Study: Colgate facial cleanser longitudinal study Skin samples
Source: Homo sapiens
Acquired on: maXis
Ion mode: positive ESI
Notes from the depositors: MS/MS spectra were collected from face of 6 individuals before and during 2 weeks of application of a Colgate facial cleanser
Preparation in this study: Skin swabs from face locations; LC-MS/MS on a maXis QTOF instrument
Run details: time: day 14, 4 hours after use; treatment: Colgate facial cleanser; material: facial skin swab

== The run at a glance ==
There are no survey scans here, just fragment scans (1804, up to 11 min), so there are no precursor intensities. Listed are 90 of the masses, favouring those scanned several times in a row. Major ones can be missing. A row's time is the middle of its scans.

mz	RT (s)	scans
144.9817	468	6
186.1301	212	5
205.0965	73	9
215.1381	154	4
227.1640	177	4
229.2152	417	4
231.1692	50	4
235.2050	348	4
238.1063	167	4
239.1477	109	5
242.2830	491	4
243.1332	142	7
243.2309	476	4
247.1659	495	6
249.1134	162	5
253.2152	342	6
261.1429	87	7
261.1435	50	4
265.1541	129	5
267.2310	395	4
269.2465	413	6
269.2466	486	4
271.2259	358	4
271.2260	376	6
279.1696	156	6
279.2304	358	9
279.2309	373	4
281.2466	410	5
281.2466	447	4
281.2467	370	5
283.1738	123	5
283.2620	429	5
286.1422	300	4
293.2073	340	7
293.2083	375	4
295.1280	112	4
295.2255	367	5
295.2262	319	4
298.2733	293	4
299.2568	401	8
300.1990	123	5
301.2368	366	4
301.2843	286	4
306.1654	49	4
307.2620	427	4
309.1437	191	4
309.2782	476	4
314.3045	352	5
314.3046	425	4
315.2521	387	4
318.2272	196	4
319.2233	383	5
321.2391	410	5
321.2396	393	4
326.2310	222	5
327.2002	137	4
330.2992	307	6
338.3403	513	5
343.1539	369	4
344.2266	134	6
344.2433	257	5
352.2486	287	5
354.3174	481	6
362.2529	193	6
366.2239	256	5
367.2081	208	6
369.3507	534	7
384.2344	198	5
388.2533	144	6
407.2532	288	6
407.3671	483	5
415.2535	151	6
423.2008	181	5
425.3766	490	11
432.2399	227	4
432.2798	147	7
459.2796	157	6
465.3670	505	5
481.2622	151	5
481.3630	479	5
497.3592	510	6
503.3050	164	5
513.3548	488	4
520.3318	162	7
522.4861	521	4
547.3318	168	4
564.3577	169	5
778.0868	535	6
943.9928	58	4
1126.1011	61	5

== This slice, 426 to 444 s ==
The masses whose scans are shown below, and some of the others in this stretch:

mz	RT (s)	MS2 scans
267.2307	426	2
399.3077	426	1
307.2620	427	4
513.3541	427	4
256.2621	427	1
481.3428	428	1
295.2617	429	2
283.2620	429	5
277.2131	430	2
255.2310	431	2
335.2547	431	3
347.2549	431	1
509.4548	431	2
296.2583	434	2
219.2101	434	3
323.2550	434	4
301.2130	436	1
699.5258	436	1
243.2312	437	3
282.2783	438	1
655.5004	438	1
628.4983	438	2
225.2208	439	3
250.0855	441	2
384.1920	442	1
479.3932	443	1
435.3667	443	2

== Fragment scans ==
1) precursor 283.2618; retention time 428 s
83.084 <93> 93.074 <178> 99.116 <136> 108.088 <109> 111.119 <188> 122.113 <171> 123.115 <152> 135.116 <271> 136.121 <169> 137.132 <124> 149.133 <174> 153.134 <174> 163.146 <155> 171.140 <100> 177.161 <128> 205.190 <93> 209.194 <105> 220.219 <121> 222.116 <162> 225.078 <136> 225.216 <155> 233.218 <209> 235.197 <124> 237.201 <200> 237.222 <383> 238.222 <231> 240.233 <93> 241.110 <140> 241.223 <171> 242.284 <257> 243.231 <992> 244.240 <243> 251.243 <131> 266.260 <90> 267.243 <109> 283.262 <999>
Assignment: Tentative composition C18H35O2+.

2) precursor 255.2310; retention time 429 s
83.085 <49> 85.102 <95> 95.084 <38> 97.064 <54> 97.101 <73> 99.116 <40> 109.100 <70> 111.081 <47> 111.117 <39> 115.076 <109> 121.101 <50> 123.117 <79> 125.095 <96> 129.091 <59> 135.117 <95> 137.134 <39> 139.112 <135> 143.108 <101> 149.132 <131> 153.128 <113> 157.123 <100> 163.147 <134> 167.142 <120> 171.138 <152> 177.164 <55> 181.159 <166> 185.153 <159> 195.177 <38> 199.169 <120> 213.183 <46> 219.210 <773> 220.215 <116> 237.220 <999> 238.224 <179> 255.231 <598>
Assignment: Likely the lipid FA 16:1 (C16H30O2, [M+H]+). Estimated probability 0.80.
Assigned peaks: 255.231 precursor; 237.220 C16H29O+ (loss of H2O); 219.210 C16H27+ (loss of 2 H2O); 213.183 C13H25O2+ (loss of C3H6); 199.169 C12H23O2+ (loss of C4H8); 185.153 C11H21O2+ (loss of C5H10); 181.159 C12H21O+ (loss of C4H10O); 177.164 C13H21+; 171.138 C10H19O2+ (loss of C6H12); 167.142 C11H19O+ (loss of C5H12O); 153.128 C10H17O+ (loss of C6H14O); 143.108 C8H15O2+ (loss of C8H16); 139.112 C9H15O+ (loss of C7H16O); 135.117 C10H15+; 129.091 C7H13O2+ (loss of C9H18); 125.095 C8H13O+ (loss of C8H18O); 123.117 C9H15+ (loss of C7H16O2); 121.101 C9H13+; 115.076 C6H11O2+ (loss of C10H20); 111.081 C7H11O+ (loss of C9H20O); 109.100 C8H13+ (loss of C8H18O2); 99.116 C7H15+ (loss of C9H16O2); 97.101 C7H13+ (loss of C9H18O2); 97.064 C6H9O+ (loss of C10H22O); 85.102 C6H13+ (loss of C10H18O2); 83.085 C6H11+ (loss of C10H20O2)

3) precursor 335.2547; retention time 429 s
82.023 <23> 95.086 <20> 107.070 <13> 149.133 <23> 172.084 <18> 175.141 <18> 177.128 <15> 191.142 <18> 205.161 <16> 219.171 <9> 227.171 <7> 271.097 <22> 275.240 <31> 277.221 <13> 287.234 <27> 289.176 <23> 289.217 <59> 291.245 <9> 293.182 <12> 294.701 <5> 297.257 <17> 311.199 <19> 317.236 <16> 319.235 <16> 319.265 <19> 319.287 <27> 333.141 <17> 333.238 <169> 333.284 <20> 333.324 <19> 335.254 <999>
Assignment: The ion is C19H36NaO3+. This ion alone may not settle the call.

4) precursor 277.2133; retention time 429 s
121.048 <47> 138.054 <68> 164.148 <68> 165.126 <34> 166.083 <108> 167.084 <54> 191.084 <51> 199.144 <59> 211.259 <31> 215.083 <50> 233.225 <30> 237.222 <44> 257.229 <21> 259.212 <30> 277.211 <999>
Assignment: The ion is C16H30NaO2+. This ion alone may not settle the call.

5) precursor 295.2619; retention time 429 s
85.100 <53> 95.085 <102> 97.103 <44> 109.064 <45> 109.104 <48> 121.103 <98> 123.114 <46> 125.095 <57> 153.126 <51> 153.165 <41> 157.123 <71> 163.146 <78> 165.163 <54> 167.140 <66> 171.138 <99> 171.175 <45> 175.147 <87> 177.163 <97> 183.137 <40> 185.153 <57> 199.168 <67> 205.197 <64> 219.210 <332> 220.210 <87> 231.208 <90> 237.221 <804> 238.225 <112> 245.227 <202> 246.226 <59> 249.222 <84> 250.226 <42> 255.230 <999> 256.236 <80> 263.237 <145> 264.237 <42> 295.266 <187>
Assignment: The ion is C19H35O2+. Estimated probability 1.00.
Assigned peaks: 295.266 precursor; 263.237 C18H31O+ (loss of CH4O); 255.230 C16H31O2+ (loss of C3H4); 249.222 C17H29O+ (loss of C2H6O); 245.227 C18H29+; 237.221 C16H29O+ (loss of C3H6O); 231.208 C17H27+; 219.210 C16H27+ (loss of C3H8O2); 199.168 C12H23O2+ (loss of C7H12); 185.153 C11H21O2+ (loss of C8H14); 183.137 C11H19O2+ (loss of C8H16); 177.163 C13H21+ (loss of C6H14O2); 171.175 C11H23O+ (loss of C8H12O); 171.138 C10H19O2+ (loss of C9H16); 165.163 C12H21+ (loss of C7H14O2); 157.123 C9H17O2+ (loss of C10H18); 153.126 C10H17O+ (loss of C9H18O); 125.095 C8H13O+ (loss of C11H22O); 109.064 C7H9O+ (loss of C12H26O); 95.085 C7H11+; 85.100 C6H13+

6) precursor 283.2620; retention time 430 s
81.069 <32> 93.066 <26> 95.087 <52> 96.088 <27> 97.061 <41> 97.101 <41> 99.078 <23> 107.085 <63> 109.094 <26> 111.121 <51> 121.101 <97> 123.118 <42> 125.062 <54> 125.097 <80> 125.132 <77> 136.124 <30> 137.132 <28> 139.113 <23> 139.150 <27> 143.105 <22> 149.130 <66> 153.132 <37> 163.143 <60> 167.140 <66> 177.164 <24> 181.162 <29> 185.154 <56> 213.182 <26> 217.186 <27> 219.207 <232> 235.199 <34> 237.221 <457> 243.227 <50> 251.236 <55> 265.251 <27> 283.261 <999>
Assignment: Likely the lipid FA 16:1 ethyl ester (C18H34O2, [M+H]+). This scan alone may not settle the call. Estimated probability 0.70.
Assigned peaks: 283.261 precursor; 265.251 C18H33O+ (loss of H2O); 251.236 C17H31O+ (loss of CH4O); 237.221 C16H29O+ (loss of C2H6O); 185.154 C11H21O2+ (loss of C7H14); 143.105 C8H15O2+ (loss of C10H20); 137.132 C10H17+ (loss of C8H18O2); 125.132 C9H17+ (loss of C9H18O2); 125.097 C8H13O+ (loss of C10H22O); 123.118 C9H15+ (loss of C9H20O2); 121.101 C9H13+; 107.085 C8H11+; 97.101 C7H13+ (loss of C11H22O2); 81.069 C6H9+

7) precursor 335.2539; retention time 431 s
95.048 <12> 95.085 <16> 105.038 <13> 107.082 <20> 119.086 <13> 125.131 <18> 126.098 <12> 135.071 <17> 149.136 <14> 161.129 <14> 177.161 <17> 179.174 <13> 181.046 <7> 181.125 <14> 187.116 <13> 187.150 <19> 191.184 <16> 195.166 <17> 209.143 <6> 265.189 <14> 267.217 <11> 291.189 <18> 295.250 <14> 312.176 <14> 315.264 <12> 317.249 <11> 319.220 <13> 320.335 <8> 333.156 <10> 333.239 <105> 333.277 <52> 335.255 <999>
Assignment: Tentative composition C19H36NaO3+. This ion alone may not settle the call.

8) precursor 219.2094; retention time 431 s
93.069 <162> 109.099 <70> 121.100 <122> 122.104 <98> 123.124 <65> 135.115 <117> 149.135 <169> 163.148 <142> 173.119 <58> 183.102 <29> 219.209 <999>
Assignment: The ion is C16H27+.

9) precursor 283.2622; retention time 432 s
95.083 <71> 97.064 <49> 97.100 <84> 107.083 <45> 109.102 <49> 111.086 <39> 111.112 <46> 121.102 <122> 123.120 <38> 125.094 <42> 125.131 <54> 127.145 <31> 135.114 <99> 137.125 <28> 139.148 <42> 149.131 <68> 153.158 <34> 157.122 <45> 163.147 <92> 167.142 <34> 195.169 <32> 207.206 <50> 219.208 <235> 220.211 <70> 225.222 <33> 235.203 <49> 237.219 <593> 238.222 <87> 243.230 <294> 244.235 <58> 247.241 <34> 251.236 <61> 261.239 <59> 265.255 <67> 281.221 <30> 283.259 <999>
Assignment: Losses from the precursor: CH4O to 251.236, C2H6O to 237.219. Fragments with one fitting formula: 139.148 C10H19+, 125.131 C9H17+, 109.102 C8H13+, 97.100 C7H13+.

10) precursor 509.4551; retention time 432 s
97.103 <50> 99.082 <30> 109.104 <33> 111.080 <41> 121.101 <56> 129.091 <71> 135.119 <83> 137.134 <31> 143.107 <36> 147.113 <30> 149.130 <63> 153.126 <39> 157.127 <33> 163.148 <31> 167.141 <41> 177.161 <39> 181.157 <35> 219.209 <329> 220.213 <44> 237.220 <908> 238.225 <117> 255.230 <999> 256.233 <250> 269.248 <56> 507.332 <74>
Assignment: The ion is C32H61O4+. Estimated probability 1.00.
Assigned peaks: 269.248 C17H33O2+; 255.230 C16H31O2+; 237.220 C16H29O+; 219.209 C16H27+; 129.091 C7H13O2+; 121.101 C9H13+; 111.080 C7H11O+

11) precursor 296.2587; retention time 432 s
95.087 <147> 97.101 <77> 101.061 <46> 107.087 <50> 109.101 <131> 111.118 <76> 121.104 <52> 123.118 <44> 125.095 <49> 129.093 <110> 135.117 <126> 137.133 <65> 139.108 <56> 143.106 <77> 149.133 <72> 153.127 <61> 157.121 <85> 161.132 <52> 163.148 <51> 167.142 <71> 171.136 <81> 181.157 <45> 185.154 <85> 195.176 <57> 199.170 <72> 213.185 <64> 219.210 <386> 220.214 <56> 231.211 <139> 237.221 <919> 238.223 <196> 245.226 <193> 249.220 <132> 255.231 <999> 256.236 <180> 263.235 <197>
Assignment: Tentative composition C18H34NO2+. This scan alone may not settle the call. Estimated probability 0.82.
Assigned peaks: 255.231 C16H31O2+ (loss of C2H3N); 249.220 C17H29O+ (loss of CH5NO); 237.221 C16H29O+ (loss of C2H5NO); 231.211 C17H27+; 219.210 C16H27+ (loss of C2H7NO2); 213.185 C13H25O2+ (loss of C5H9N); 199.170 C12H23O2+ (loss of C6H11N); 185.154 C11H21O2+ (loss of C7H13N); 181.157 C12H21O+ (loss of C6H13NO); 167.142 C11H19O+ (loss of C7H15NO); 163.148 C12H19+ (loss of C6H15NO2); 161.132 C12H17+; 157.121 C9H17O2+ (loss of C9H17N); 153.127 C10H17O+ (loss of C8H17NO); 149.133 C11H17+ (loss of C7H17NO2); 143.106 C8H15O2+ (loss of C10H19N); 137.133 C10H17+ (loss of C8H17NO2); 135.117 C10H15+ (loss of C8H19NO2); 125.095 C8H13O+ (loss of C10H21NO); 111.118 C8H15+ (loss of C10H19NO2); 109.101 C8H13+ (loss of C10H21NO2); 97.101 C7H13+ (loss of C11H21NO2)

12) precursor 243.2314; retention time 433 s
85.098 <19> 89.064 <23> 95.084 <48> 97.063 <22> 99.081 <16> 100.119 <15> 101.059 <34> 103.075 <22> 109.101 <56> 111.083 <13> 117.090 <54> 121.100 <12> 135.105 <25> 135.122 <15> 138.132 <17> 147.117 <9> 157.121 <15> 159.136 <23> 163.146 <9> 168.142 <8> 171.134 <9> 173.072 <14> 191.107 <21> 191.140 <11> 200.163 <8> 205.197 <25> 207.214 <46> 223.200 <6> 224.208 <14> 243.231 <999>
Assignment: The ion is C15H31O2+. Possibly formed in the source.

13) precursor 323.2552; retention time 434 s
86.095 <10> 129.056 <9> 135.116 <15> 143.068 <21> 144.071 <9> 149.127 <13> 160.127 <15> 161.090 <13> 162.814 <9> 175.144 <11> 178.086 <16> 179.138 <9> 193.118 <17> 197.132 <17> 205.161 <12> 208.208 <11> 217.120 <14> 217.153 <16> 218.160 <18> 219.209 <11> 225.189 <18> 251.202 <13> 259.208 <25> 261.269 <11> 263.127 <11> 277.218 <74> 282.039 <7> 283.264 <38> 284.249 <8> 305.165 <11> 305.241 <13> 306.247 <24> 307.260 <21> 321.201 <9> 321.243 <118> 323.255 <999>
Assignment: The ion is C20H35O3+. This scan alone may not settle the call.

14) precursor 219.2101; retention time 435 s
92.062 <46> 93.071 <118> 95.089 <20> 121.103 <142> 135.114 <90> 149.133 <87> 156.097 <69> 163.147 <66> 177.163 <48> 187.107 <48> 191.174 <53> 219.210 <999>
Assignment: The ion is C16H27+.

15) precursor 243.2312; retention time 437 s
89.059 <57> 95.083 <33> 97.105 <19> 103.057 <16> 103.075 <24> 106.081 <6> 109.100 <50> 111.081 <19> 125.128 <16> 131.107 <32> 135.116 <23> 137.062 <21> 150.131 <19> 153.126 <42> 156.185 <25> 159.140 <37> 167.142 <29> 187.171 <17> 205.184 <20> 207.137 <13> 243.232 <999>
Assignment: Likely formula C15H30O2 ([M+H]+, ion C15H31O2+).

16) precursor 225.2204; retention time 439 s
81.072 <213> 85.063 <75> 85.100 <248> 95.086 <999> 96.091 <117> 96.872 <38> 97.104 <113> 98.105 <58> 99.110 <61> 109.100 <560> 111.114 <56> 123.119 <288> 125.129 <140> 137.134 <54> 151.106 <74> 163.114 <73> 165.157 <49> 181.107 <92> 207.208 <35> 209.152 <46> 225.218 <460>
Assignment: The ion is C15H29O+. This scan alone may not settle the call. Estimated probability 0.98.
Assigned peaks: 225.218 precursor; 109.100 C8H13+ (loss of C7H16O); 95.086 C7H11+ (loss of C8H18O); 85.100 C6H13+ (loss of C9H16O)

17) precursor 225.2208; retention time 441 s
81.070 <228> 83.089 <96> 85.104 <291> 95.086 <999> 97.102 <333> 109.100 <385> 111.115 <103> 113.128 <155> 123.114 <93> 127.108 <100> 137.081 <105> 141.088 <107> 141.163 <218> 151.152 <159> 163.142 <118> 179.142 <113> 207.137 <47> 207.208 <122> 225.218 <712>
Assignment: Ranked ion formulas (unconfirmed): C15H29O+ 0.91. Assuming C15H29O+: fragment formulas: 141.163 C10H21+, 111.115 C8H15+, 109.100 C8H13+, 97.102 C7H13+, 95.086 C7H11+, 81.070 C6H9+.

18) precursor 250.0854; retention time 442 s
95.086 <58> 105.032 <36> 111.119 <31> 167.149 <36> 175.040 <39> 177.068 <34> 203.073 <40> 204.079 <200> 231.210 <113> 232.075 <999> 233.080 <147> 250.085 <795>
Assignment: Tentative composition C16H12NO2+. This scan alone may not settle the call. Estimated probability 0.85.
Assigned peaks: 250.085 precursor; 232.075 C16H10NO+ (loss of H2O); 204.079 C15H10N+ (loss of CH2O2)

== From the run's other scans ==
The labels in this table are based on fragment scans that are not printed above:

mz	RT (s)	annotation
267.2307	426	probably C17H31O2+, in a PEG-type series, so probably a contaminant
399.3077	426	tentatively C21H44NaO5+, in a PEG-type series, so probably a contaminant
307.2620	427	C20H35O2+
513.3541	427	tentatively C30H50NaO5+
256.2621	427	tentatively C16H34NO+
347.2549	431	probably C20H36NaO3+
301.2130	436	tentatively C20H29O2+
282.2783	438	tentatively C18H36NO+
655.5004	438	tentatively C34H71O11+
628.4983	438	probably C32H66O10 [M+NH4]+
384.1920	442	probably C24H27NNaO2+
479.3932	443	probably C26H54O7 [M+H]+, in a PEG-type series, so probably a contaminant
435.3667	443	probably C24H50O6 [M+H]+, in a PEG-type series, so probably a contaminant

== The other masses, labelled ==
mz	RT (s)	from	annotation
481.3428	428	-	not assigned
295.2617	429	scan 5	C19H35O2+
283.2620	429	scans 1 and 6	likely FA 16:1 ethyl ester, C18H34O2 [M+H]+
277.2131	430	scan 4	probably C16H30NaO2+
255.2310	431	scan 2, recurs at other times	likely FA 16:1, C16H30O2 [M+H]+ (perhaps background, or a peak's tail)
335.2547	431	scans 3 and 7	probably C19H36NaO3+
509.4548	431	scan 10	C32H61O4+
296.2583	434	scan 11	tentatively C18H34NO2+
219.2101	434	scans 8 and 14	probably C16H27+
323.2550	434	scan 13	probably C20H35O3+
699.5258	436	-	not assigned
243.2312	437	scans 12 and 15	probably C15H30O2 [M+H]+
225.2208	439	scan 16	probably C15H29O+
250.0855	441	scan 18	tentatively C16H12NO2+